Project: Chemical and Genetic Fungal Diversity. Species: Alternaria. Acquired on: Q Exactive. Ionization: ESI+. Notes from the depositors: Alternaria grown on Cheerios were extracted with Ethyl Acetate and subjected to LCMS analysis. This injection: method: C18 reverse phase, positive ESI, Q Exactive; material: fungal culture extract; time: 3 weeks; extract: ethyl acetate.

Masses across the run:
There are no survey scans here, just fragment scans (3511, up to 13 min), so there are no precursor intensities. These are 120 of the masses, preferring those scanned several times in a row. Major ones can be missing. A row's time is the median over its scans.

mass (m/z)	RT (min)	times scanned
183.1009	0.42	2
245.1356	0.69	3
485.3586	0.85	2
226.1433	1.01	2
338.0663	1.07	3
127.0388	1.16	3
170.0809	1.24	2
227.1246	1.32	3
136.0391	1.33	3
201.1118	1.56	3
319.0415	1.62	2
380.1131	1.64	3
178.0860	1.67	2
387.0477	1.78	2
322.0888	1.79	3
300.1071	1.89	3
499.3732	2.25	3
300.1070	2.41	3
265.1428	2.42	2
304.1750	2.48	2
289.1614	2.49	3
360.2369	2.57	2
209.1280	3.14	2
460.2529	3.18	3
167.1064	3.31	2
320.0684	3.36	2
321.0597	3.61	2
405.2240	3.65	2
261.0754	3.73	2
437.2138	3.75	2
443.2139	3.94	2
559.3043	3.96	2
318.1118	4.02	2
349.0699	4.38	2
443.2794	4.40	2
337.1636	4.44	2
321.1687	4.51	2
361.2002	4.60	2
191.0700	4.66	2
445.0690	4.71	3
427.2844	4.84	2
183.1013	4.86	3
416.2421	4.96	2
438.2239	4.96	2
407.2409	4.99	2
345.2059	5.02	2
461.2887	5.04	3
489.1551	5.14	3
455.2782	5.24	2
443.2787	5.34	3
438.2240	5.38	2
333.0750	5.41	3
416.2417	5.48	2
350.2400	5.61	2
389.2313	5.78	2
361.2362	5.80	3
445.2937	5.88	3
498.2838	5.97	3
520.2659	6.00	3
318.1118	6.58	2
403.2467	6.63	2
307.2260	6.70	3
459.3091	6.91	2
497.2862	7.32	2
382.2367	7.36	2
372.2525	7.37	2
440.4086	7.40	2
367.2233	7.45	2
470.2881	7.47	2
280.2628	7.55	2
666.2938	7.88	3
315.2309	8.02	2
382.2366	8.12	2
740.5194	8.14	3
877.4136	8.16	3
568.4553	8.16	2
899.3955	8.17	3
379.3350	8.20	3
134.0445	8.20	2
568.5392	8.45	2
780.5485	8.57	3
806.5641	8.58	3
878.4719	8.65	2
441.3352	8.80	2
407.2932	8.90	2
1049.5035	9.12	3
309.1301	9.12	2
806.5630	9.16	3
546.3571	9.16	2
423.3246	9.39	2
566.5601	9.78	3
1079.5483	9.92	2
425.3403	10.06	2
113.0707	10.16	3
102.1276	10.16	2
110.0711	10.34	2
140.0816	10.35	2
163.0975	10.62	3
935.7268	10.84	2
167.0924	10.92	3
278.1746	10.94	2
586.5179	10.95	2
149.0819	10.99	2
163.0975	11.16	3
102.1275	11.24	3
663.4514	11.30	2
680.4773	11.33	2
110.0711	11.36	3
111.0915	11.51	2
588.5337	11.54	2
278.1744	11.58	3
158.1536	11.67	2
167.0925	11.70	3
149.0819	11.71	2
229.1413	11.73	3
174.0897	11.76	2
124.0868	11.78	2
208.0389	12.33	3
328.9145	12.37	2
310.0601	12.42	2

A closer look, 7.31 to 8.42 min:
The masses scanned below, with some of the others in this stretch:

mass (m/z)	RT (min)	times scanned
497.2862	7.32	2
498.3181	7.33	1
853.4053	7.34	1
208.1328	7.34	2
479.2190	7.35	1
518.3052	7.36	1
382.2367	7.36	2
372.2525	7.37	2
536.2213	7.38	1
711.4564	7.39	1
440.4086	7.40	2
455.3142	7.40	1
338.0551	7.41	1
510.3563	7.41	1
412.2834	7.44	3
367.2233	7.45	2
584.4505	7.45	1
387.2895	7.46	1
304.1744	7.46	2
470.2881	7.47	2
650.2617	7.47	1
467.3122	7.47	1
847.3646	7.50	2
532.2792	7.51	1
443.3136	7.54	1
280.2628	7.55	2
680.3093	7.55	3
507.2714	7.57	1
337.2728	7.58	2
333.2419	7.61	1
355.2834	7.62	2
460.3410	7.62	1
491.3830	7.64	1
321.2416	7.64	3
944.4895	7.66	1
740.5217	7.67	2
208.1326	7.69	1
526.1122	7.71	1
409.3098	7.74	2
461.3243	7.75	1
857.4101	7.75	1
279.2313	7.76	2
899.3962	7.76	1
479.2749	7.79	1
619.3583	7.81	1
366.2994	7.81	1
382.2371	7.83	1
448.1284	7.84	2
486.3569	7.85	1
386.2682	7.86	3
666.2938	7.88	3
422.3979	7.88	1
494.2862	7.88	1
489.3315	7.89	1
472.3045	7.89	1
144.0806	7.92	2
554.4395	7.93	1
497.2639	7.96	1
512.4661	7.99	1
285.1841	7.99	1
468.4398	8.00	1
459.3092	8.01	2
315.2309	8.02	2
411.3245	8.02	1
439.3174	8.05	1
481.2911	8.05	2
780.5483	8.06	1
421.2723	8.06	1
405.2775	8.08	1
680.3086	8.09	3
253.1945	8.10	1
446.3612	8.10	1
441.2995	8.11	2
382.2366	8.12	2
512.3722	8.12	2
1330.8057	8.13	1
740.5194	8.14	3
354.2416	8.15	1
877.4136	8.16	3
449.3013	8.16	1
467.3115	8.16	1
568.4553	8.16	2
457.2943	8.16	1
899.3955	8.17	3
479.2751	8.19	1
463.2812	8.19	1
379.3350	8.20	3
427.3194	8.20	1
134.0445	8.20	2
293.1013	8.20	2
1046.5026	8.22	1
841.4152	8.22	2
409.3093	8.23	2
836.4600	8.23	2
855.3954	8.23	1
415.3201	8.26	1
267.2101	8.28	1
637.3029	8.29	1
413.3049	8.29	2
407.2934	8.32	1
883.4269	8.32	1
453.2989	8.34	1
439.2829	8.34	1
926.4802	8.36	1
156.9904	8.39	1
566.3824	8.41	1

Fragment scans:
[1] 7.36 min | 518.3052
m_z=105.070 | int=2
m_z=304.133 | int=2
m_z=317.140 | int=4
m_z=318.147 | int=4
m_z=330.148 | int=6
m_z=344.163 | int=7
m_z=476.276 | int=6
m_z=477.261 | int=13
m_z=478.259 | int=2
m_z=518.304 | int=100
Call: Fragments with one fitting formula: 105.070 C8H9+.

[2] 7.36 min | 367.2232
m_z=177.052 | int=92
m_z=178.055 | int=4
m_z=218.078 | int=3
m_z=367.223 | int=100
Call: Best ion formula, uncertain: C22H32NaO3+. Likely class: Prenol lipids.
Possible structures for C22H32O3 [M+Na]+ (probability):
- Tricycloalternarene 4a, COC1CCC(=O)C2=C1OC1(C)CC=C(C(C)CCC=C(C)C)C1C2 (0.19)
- Tricycloalternarene 4b, COC1CCC2=C(CC3C(C(C)CCC=C(C)C)=CCC3(C)O2)C1=O (0.16)
- other (0.65)
Fragment ions:
- 177.052 C8H10NaO3+
- 367.223 precursor

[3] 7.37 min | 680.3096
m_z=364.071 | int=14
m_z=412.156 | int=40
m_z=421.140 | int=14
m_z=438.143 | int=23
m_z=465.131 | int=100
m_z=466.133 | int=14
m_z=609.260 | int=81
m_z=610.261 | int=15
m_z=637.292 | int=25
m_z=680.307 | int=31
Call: Unknown.

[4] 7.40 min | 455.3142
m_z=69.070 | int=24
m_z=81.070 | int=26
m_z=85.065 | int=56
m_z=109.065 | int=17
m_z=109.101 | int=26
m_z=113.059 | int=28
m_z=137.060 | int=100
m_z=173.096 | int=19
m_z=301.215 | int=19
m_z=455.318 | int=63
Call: Ranked ion formulas (unconfirmed): C29H43O4+, score 0.90. If C29H43O4+: assigned product ions: 301.215 C20H29O2+, 173.096 C12H13O+, 137.060 C8H9O2+, 113.059 C6H9O2+, 109.101 C8H13+, 109.065 C7H9O+, 85.065 C5H9O+, 81.070 C6H9+, 69.070 C5H9+.

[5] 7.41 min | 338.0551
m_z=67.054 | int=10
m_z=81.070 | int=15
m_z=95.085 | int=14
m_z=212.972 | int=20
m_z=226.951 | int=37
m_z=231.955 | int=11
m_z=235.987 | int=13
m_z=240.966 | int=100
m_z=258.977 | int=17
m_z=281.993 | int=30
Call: Likely inorganic or metal-containing ion.

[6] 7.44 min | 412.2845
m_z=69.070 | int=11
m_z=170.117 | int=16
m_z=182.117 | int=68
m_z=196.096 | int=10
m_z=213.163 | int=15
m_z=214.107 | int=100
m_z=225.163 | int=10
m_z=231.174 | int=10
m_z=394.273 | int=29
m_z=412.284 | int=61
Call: Ion formula C26H38NO3+; adduct and structure open. Likely class: Prenol lipids.
Fragment ions:
- 69.070 C5H9+
- 170.117 C9H16NO2+
- 182.117 C10H16NO2+
- 196.096 C10H14NO3+
- 213.163 C16H21+
- 225.163 C17H21+
- 231.174 C16H23O+
- 394.273 C26H36NO2+ (loss of H2O)
- 412.284 precursor

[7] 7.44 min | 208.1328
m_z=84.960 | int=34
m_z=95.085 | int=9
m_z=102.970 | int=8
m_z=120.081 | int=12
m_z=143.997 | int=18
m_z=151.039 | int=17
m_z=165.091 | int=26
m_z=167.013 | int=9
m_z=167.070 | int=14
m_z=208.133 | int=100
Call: Ion formula C12H18NO2+; adduct and structure open. Another ion of the same compound would help confirm this.

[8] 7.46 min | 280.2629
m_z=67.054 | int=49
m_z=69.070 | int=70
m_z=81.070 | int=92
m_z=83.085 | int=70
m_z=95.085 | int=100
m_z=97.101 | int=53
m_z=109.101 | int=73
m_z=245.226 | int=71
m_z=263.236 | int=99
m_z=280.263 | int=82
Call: Tentatively the lipid FA 18:2 amide (C18H33NO, [M+H]+).
Fragment ions:
- 67.054 C5H7+
- 69.070 C5H9+
- 81.070 C6H9+
- 83.085 C6H11+
- 95.085 C7H11+
- 97.101 C7H13+
- 109.101 C8H13+
- 245.226 C18H29+ (loss of H2O + NH3)
- 263.236 C18H31O+ (loss of NH3)
- 280.263 precursor

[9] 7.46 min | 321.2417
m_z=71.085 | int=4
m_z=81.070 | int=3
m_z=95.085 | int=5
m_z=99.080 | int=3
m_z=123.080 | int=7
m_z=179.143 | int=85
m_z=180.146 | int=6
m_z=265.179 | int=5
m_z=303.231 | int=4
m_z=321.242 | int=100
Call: Tentatively the lipid FA 20:4;O (C20H32O3, [M+H]+).
Fragment ions:
- 71.085 C5H11+
- 95.085 C7H11+
- 123.080 C8H11O+
- 179.143 C12H19O+
- 265.179 C16H25O3+ (loss of C4H8)
- 303.231 C20H31O2+ (loss of H2O)
- 321.242 precursor

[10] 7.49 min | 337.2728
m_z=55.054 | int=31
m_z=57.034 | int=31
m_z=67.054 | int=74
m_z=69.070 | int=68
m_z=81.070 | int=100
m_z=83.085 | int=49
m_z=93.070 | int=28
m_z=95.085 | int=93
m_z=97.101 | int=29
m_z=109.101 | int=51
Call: Ranked ion formulas (unconfirmed): C21H37O3+, score 0.89. If C21H37O3+: fragment formulas: 109.101 C8H13+, 97.101 C7H13+, 95.085 C7H11+, 93.070 C7H9+, 83.085 C6H11+, 81.070 C6H9+, 69.070 C5H9+, 67.054 C5H7+, 57.034 C3H5O+, 55.054 C4H7+.

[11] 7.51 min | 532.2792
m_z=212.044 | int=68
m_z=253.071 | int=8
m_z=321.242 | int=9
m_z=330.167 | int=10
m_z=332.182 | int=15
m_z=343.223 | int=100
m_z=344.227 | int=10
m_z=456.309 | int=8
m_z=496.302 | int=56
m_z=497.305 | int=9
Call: Best ion formula, uncertain: C28H44ClNNaO5+.
Fragment ions:
- 212.044 C8H12ClNNaO2+
- 321.242 C20H33O3+
- 330.167 C17H25NNaO4+
- 332.182 C17H27NNaO4+
- 343.223 C20H32NaO3+
- 456.309 C28H42NO4+
- 496.302 C28H43NNaO5+ (loss of HCl)

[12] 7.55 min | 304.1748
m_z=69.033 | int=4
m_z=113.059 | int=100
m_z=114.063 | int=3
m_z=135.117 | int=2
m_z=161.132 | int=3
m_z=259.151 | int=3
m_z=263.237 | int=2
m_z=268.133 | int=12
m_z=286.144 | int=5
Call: Tentatively C=C(C)C(=O)OCCOCCOCCOC(=O)C(=C)C or a related isomer (C14H22O6, [M+NH4]+). Likely class: Carboxylic acids and derivatives.
Possible structures for C14H22O6 [M+NH4]+ (probability):
- C=C(C)C(=O)OCCOCCOCCOC(=O)C(=C)C (0.39)
- other (0.61)
Fragment ions:
- 113.059 C6H9O2+

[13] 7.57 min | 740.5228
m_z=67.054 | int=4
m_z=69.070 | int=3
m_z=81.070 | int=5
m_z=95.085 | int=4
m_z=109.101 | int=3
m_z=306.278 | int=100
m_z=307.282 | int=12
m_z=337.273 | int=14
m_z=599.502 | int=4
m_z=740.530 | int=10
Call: Likely formula C41H74NO8P ([M+H]+, ion C41H75NO8P+). Likely class: Glycerophospholipids.
Fragment ions:
- 81.070 C6H9+
- 95.085 C7H11+
- 306.278 C20H36NO+
- 337.273 C21H37O3+
- 740.530 precursor

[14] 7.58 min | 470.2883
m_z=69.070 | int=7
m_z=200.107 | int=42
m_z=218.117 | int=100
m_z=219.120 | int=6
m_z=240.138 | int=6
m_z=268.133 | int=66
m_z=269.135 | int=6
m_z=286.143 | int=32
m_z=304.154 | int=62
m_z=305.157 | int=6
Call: Best ion formula, uncertain: C28H40NO5+.
Fragment ions:
- 69.070 C5H9+
- 200.107 C13H14NO+
- 218.117 C13H16NO2+
- 240.138 C16H18NO+
- 268.133 C17H18NO2+
- 286.143 C17H20NO3+
- 304.154 C17H22NO4+

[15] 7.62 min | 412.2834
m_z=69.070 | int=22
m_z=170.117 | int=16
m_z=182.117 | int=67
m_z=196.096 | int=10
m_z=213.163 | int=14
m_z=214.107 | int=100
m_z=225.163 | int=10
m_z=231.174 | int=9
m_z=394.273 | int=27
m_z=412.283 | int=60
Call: Ion formula C26H38NO3+; adduct and structure open. Likely class: Prenol lipids.
Fragment ions:
- 69.070 C5H9+
- 170.117 C9H16NO2+
- 182.117 C10H16NO2+
- 196.096 C10H14NO3+
- 213.163 C16H21+
- 225.163 C17H21+
- 231.174 C16H23O+
- 394.273 C26H36NO2+ (loss of H2O)
- 412.283 precursor

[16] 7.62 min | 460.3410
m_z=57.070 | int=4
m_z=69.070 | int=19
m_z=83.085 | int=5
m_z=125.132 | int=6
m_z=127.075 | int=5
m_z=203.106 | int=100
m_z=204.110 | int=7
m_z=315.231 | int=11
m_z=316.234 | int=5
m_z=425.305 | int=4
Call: Best ion formula, uncertain: C28H46NO4+.
Fragment ions:
- 69.070 C5H9+
- 83.085 C6H11+
- 125.132 C9H17+
- 127.075 C7H11O2+
- 203.106 C13H15O2+
- 315.231 C21H31O2+

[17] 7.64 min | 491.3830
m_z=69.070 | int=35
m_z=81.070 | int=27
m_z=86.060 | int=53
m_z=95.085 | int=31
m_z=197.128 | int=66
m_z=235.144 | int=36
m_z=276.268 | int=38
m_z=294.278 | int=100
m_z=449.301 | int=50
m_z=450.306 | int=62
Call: Ion formula C29H51N2O4+; adduct and structure open.
Fragment ions:
- 69.070 C5H9+
- 81.070 C6H9+
- 86.060 C4H8NO+
- 95.085 C7H11+
- 197.128 C10H17N2O2+
- 235.144 C13H19N2O2+
- 276.268 C19H34N+
- 294.278 C19H36NO+

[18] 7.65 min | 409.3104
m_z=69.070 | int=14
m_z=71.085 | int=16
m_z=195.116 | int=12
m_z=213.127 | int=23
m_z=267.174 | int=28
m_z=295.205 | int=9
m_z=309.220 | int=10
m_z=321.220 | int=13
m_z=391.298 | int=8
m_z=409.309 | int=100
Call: Best ion formula, uncertain: C28H41O2+. A better scan would help confirm this.
Fragment ions:
- 69.070 C5H9+
- 71.085 C5H11+
- 195.116 C15H15+
- 213.127 C15H17O+
- 267.174 C19H23O+
- 295.205 C21H27O+
- 309.220 C22H29O+
- 321.220 C23H29O+ (loss of C5H12O)
- 391.298 C28H39O+ (loss of H2O)
- 409.309 precursor

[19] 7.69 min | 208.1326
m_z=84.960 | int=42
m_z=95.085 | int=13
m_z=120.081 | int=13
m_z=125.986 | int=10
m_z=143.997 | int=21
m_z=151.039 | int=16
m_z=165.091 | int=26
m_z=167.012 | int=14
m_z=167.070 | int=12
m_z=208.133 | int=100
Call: Ion formula C12H18NO2+; adduct and structure open. A better scan would help confirm this.

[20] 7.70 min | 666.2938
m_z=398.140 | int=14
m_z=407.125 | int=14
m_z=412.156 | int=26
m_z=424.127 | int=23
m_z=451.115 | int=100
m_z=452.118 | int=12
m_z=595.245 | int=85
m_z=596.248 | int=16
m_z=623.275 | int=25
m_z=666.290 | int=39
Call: Not annotated.

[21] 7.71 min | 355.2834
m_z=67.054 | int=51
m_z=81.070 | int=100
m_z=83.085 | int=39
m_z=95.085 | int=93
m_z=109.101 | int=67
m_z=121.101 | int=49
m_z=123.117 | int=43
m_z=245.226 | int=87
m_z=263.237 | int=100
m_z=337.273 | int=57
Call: Likely formula C21H38O4 ([M+H]+, ion C21H39O4+).
Fragment ions:
- 67.054 C5H7+
- 81.070 C6H9+
- 83.085 C6H11+
- 95.085 C7H11+
- 109.101 C8H13+
- 121.101 C9H13+
- 123.117 C9H15+
- 245.226 C18H29+
- 263.237 C18H31O+ (loss of C3H8O3)
- 337.273 C21H37O3+ (loss of H2O)

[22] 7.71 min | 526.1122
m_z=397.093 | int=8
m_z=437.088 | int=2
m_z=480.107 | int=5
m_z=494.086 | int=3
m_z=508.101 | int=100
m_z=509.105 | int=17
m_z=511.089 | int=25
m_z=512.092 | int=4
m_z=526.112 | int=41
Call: Ion formula C29H20NO9+; adduct and structure open.
Fragment ions:
- 480.107 C28H18NO7+ (loss of CH2O2)
- 508.101 C29H18NO8+ (loss of H2O)
- 511.089 C28H17NO9+•
- 526.112 precursor

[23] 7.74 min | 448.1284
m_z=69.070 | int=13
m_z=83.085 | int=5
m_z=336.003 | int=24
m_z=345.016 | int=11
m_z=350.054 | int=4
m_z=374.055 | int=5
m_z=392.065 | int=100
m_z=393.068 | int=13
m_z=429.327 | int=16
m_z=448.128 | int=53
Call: Precursor loses C4H8 to 392.065. Fragments with one fitting formula: 69.070 C5H9+.

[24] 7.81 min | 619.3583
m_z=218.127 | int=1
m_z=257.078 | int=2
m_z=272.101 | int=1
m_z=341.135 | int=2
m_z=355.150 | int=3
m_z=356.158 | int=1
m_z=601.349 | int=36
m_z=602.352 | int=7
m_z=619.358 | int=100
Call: Precursor loses H2O to 601.349. Ranked ion formulas (unconfirmed): C36H52NaO7+, score 0.62. Top candidate: [M+Na]+ of C36H52O7. If C36H52NaO7+: assigned product ions: 601.349 C36H50NaO6+, 355.150 C19H24NaO5+, 341.135 C18H22NaO5+, 257.078 C13H14NaO4+.

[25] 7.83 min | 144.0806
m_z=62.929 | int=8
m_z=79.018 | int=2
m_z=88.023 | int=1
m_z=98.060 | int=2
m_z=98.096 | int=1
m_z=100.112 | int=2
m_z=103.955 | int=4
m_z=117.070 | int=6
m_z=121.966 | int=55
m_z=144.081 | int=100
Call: Likely inorganic or metal-containing ion.

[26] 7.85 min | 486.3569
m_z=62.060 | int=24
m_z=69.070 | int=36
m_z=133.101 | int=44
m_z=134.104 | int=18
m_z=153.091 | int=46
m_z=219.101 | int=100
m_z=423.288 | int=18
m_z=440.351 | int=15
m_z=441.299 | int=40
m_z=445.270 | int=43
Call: Best ion formula, uncertain: C30H48NO4+.
Fragment ions:
- 69.070 C5H9+
- 133.101 C10H13+
- 153.091 C9H13O2+
- 219.101 C13H15O3+
- 423.288 C28H39O3+
- 440.351 C29H46NO2+ (loss of CH2O2)
- 441.299 C28H41O4+ (loss of C2H7N)

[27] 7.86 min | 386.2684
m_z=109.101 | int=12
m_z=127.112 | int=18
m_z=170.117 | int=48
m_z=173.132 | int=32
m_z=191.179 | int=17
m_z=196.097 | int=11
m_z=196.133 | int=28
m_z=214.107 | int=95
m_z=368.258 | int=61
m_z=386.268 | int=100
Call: Likely formula C24H35NO3 ([M+H]+, ion C24H36NO3+).
Fragment ions:
- 109.101 C8H13+
- 127.112 C8H15O+
- 170.117 C9H16NO2+
- 173.132 C13H17+
- 191.179 C14H23+
- 196.097 C10H14NO3+
- 196.133 C11H18NO2+
- 368.258 C24H34NO2+ (loss of H2O)
- 386.268 precursor

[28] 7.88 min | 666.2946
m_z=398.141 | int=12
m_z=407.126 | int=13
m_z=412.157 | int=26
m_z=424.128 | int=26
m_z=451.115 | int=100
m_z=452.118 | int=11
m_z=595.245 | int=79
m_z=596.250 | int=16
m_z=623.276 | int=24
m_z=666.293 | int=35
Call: Not annotated.

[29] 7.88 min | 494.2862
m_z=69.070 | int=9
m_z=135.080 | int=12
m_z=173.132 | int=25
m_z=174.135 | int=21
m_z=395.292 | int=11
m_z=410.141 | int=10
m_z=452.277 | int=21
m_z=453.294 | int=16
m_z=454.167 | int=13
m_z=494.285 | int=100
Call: Ion formula C28H41NNaO5+; adduct and structure open. Another ion of the same compound would help confirm this.
Fragment ions:
- 69.070 C5H9+
- 135.080 C9H11O+
- 173.132 C13H17+
- 452.277 C26H39NNaO4+ (loss of C2H2O)
- 494.285 precursor

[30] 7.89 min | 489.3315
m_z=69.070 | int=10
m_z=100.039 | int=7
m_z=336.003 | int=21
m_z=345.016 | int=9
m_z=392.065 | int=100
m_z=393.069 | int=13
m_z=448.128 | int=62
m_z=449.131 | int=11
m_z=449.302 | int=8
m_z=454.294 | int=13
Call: Ion formula C28H45N2O5+; adduct and structure open. Another ion of the same compound would help confirm this. Much of the strong signal is not assigned to this ion.

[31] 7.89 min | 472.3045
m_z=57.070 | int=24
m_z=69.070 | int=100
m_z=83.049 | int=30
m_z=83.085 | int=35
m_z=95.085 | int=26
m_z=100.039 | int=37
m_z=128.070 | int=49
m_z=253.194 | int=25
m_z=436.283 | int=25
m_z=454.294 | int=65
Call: Ion formula C28H42NO5+; adduct and structure open.
Fragment ions:
- 57.070 C4H9+
- 69.070 C5H9+
- 83.049 C5H7O+
- 83.085 C6H11+
- 95.085 C7H11+
- 100.039 C4H6NO2+
- 128.070 C6H10NO2+
- 253.194 C19H25+
- 436.283 C28H38NO3+ (loss of 2 H2O)
- 454.294 C28H40NO4+ (loss of H2O)

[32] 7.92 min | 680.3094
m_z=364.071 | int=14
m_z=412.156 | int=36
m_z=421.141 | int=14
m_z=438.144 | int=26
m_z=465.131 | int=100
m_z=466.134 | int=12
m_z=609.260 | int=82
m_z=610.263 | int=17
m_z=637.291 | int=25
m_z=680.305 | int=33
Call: No annotation.

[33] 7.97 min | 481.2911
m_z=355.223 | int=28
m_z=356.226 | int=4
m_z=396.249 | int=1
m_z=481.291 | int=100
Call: Likely formula C28H42O5 ([M+Na]+, ion C28H42NaO5+). Likely class: Prenol lipids.
Fragment ions:
- 355.223 C21H32NaO3+
- 481.291 precursor

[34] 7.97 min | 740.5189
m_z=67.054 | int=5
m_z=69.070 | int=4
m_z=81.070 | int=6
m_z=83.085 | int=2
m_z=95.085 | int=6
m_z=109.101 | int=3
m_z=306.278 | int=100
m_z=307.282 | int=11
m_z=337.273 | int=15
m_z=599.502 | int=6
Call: Likely formula C41H74NO8P ([M+H]+, ion C41H75NO8P+). Likely class: Glycerophospholipids.
Fragment ions:
- 67.054 C5H7+
- 81.070 C6H9+
- 95.085 C7H11+
- 306.278 C20H36NO+
- 337.273 C21H37O3+
- 599.502 C39H67O4+

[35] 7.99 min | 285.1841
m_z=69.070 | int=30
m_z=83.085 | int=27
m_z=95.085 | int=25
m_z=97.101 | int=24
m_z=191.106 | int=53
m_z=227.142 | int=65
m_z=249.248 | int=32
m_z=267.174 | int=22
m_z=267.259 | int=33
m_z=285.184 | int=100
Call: Likely formula C19H24O2 ([M+H]+, ion C19H25O2+).
Fragment ions:
- 69.070 C5H9+
- 83.085 C6H11+
- 95.085 C7H11+
- 97.101 C7H13+
- 191.106 C12H15O2+ (loss of C7H10)
- 227.142 C16H19O+ (loss of C3H6O)
- 267.174 C19H23O+ (loss of H2O)
- 285.184 precursor

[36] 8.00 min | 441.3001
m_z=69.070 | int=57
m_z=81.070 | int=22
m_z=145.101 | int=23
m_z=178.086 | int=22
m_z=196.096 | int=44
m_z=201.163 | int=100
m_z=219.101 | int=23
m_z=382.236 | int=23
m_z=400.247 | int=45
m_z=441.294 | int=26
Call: Likely formula C28H40O4 ([M+H]+, ion C28H41O4+).
Fragment ions:
- 69.070 C5H9+
- 81.070 C6H9+
- 145.101 C11H13+
- 201.163 C15H21+
- 219.101 C13H15O3+
- 441.294 precursor

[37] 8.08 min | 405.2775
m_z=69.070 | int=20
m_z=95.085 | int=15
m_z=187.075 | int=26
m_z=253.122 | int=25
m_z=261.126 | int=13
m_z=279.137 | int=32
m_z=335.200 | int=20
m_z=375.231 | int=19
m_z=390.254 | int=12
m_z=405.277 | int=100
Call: Best ion formula, uncertain: C28H37O2+.
Fragment ions:
- 69.070 C5H9+
- 95.085 C7H11+
- 187.075 C12H11O2+
- 253.122 C17H17O2+
- 261.126 C19H17O+
- 279.137 C19H19O2+
- 335.200 C23H27O2+ (loss of C5H10)
- 375.231 C26H31O2+ (loss of C2H6)
- 390.254 C27H34O2+•
- 405.277 precursor

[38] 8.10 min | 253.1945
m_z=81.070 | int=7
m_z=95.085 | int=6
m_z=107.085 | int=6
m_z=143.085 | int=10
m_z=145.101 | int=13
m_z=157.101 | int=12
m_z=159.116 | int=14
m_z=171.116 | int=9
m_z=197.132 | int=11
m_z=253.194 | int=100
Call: Ion formula C19H25+; adduct and structure open.
Possible structures (probability):
- Dehydroepiandrosterone, CC12CCC3C(CC=C4CC(O)CCC43C)C1CCC2=O as [M+H-2H2O]+ (0.44)
- Cc1ccc2c(c1)C(O)CC1C2CCC2(C)CCCC12 as [M+H-H2O]+ (0.03)
- other (0.53)
Fragment ions:
- 81.070 C6H9+
- 95.085 C7H11+
- 107.085 C8H11+
- 143.085 C11H11+
- 145.101 C11H13+
- 157.101 C12H13+ (loss of C7H12)
- 159.116 C12H15+ (loss of C7H10)
- 171.116 C13H15+ (loss of C6H10)
- 197.132 C15H17+ (loss of C4H8)
- 253.194 precursor

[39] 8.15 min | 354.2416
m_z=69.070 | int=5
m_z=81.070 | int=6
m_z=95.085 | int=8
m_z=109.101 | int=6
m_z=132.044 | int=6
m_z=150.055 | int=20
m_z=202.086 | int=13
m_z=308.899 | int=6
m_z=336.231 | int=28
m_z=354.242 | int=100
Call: Ion formula C23H32NO2+; adduct and structure open.
Fragment ions:
- 69.070 C5H9+
- 81.070 C6H9+
- 95.085 C7H11+
- 109.101 C8H13+
- 132.044 C8H6NO+
- 150.055 C8H8NO2+
- 202.086 C12H12NO2+
- 336.231 C23H30NO+ (loss of H2O)
- 354.242 precursor

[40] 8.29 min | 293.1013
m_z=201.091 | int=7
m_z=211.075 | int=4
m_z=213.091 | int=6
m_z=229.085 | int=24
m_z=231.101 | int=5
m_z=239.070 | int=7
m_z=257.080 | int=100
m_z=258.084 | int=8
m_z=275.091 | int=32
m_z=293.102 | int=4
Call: Putatively Altenuene (C15H16O6, [M+H]+): O=C1OC2(C)CC(O)C(O)C=C2c2cc(OC)cc(O)c21. Belongs to Organoheterocyclic compounds > Benzopyrans.
Fragment ions:
- 201.091 C13H13O2+ (loss of C2H4O4)
- 211.075 C14H11O2+
- 213.091 C14H13O2+ (loss of CH4O4)
- 229.085 C14H13O3+ (loss of CH2O2 + H2O)
- 231.101 C14H15O3+ (loss of CH2O3)
- 239.070 C15H11O3+ (loss of 3 H2O)
- 257.080 C15H13O4+ (loss of 2 H2O)
- 275.091 C15H15O5+ (loss of H2O)
- 293.102 precursor

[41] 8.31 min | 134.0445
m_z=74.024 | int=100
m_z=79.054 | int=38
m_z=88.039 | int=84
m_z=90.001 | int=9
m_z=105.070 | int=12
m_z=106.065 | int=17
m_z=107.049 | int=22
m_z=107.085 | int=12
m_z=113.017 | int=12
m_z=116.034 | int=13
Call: Tentatively Aspartic acid, NC(CC(=O)O)C(=O)O (C4H7NO4, [M+H]+). Likely class: Carboxylic acids and derivatives.
Possible structures for C4H7NO4 [M+H]+ (probability):
- Aspartic acid, NC(CC(=O)O)C(=O)O (0.56)
- 2-acetyloxy-2-aminoacetic acid, CC(=O)OC(N)C(=O)O (0.03)
- other (0.41)
Fragment ions:
- 74.024 C2H4NO2+ (loss of C2H4O2)
- 88.039 C3H6NO2+ (loss of CH2O2)
- 116.034 C4H6NO3+ (loss of H2O)

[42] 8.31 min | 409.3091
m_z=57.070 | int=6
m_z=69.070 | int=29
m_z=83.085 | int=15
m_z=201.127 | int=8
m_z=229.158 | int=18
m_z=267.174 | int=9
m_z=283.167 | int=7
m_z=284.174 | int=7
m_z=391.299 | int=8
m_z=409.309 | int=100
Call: Ion formula C28H41O2+; adduct and structure open.
Fragment ions:
- 57.070 C4H9+
- 69.070 C5H9+
- 83.085 C6H11+
- 201.127 C14H17O+
- 229.158 C16H21O+
- 267.174 C19H23O+
- 391.299 C28H39O+ (loss of H2O)
- 409.309 precursor

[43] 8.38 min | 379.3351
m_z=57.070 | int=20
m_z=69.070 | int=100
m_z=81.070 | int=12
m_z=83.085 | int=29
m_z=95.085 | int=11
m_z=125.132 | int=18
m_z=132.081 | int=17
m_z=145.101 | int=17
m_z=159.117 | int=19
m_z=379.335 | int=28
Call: Ion formula C28H43+; adduct and structure open. Likely class: Steroids and steroid derivatives.
Possible structures (probability):
- Ergosterol, CC(C)C(C)C=CC(C)C1CCC2C3=CC=C4CC(O)CCC4(C)C3CCC21C as [M+H-H2O]+ (0.26)
- CC(C)C(C)C=CC(C)C1CCC2C3C(O)C=C4CC(O)CCC4(C)C3CCC12C as [M+H-2H2O]+ (0.08)
- CC1=C(C=CC2=CCCC3(C)C2CCC3C(C)C=CC(C)C(C)C)CC(O)CC1 as [M+H-H2O]+ (0.04)
- ergosta-7,22-diene-3beta,6beta-diol, CC(C)C(C)C=CC(C)C1CCC2C3=CC(O)C4CC(O)CCC4(C)C3CCC21C as [M+H-2H2O]+ (0.03)
- other (0.59)
Fragment ions:
- 57.070 C4H9+
- 69.070 C5H9+
- 81.070 C6H9+
- 83.085 C6H11+
- 95.085 C7H11+
- 125.132 C9H17+
- 145.101 C11H13+
- 159.117 C12H15+
- 379.335 precursor

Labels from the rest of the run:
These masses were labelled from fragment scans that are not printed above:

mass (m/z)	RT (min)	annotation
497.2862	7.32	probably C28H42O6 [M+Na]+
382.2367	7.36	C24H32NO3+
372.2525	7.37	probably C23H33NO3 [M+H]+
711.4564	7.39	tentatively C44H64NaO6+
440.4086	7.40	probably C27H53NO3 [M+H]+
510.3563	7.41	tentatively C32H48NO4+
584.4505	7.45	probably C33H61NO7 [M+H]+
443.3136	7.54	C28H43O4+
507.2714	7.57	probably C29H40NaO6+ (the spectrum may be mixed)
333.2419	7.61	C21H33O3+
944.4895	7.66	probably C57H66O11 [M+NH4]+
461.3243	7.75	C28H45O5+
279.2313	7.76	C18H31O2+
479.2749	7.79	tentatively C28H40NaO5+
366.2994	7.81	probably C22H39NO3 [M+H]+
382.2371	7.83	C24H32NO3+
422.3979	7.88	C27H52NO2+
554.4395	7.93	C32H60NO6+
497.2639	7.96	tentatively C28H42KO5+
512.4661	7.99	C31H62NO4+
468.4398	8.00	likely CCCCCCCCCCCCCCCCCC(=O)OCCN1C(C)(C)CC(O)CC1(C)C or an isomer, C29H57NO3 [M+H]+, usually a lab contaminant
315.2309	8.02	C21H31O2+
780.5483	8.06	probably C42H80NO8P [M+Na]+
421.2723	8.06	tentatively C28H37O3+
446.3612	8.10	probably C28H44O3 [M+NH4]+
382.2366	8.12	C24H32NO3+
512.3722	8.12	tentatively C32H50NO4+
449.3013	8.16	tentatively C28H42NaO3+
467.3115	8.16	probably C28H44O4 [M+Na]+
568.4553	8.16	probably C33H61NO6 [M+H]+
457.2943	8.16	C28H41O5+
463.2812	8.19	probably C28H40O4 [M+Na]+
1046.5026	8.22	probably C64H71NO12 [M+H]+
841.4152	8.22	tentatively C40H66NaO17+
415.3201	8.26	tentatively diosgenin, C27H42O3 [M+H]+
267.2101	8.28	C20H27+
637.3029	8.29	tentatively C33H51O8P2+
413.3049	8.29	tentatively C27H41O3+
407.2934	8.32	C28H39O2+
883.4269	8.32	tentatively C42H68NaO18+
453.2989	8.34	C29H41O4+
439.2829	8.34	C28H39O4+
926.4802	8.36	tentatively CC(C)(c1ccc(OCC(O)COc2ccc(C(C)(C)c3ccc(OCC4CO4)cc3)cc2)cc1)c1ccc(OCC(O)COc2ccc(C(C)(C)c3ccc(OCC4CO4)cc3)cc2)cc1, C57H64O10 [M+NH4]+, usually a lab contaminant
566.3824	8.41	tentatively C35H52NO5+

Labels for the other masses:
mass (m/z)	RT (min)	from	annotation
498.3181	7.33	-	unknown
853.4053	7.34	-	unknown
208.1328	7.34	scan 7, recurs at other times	probably C12H18NO2+ (perhaps background, or a peak's tail)
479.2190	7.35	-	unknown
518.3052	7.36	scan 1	unknown
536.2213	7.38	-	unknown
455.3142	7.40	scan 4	unknown
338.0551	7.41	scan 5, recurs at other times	probably an inorganic or metal-containing ion (perhaps background, or a peak's tail)
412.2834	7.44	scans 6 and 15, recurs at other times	C26H38NO3+ (perhaps background, or a peak's tail)
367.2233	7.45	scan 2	tentatively C22H32NaO3+
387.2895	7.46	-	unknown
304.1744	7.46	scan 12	tentatively C=C(C)C(=O)OCCOCCOCCOC(=O)C(=C)C or an isomer, C14H22O6 [M+NH4]+, usually a lab contaminant
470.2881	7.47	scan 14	tentatively C28H40NO5+
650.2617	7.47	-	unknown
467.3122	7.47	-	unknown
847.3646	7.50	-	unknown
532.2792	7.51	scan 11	tentatively C28H44ClNNaO5+
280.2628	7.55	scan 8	tentatively FA 18:2 amide, C18H33NO [M+H]+
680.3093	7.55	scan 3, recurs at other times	unknown (perhaps background, or a peak's tail)
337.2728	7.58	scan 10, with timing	probably [M+H-H2O]+ of the molecule that gives 355.2834 (C21H38O4)
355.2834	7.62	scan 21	probably C21H38O4 [M+H]+
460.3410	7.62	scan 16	tentatively C28H46NO4+
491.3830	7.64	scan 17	C29H51N2O4+
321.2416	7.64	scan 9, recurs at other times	tentatively FA 20:4;O, C20H32O3 [M+H]+ (perhaps background, or a peak's tail)
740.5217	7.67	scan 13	probably C41H74NO8P [M+H]+
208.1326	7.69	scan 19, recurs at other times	probably C12H18NO2+ (perhaps background, or a peak's tail)
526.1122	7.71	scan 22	C29H20NO9+
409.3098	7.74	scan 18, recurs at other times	tentatively C28H41O2+ (perhaps background, or a peak's tail)
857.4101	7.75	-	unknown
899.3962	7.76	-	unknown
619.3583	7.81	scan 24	unknown
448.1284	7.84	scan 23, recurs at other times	unknown (perhaps background, or a peak's tail)
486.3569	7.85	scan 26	tentatively C30H48NO4+
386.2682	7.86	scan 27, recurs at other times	probably C24H35NO3 [M+H]+ (perhaps background, or a peak's tail)
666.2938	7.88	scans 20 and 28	unknown
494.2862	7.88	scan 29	probably C28H41NNaO5+
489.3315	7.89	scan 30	probably C28H45N2O5+ (the spectrum may be mixed)
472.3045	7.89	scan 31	C28H42NO5+
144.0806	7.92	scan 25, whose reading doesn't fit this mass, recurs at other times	unknown (perhaps background, or a peak's tail)
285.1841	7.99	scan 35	probably C19H24O2 [M+H]+
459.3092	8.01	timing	probably [M+H]+ of the molecule that gives 481.2911 (C28H42O5)
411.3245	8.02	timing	probably [M+H-H2O]+ of the molecule that gives 446.3612 (C28H44O3)
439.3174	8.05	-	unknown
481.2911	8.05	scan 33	probably C28H42O5 [M+Na]+
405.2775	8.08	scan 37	tentatively C28H37O2+
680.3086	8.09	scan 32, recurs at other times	unknown (perhaps background, or a peak's tail)
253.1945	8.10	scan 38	C19H25+
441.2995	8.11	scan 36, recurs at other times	probably C28H40O4 [M+H]+ (perhaps background, or a peak's tail)
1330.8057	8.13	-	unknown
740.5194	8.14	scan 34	probably C41H74NO8P [M+H]+
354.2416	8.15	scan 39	C23H32NO2+
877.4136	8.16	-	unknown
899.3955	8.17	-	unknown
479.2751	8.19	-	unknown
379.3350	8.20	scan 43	C28H43+
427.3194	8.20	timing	probably [M+H-H2O]+ of the molecule that gives 467.3115 (C28H44O4)
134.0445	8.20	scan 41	tentatively Aspartic acid, C4H7NO4 [M+H]+
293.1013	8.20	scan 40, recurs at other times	putatively Altenuene, C15H16O6 [M+H]+ (perhaps background, or a peak's tail)
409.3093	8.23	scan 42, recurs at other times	C28H41O2+ (perhaps background, or a peak's tail)
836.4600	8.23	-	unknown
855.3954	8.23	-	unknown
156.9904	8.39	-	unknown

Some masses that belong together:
- At 7.62 min, 2 masses probably come from one molecule, C21H38O4: 355.2834 [M+H]+ and 337.2728 [M+H-H2O]+.
- At 8.05 min, 2 masses probably come from one molecule, C28H42O5: 481.2911 [M+Na]+ and 459.3092 [M+H]+.
- At 8.10 min, 2 masses probably come from one molecule, C28H44O3: 446.3612 [M+NH4]+ and 411.3245 [M+H-H2O]+.
- At 8.16 min, 2 masses probably come from one molecule, C28H44O4: 467.3115 [M+Na]+ and 427.3194 [M+H-H2O]+.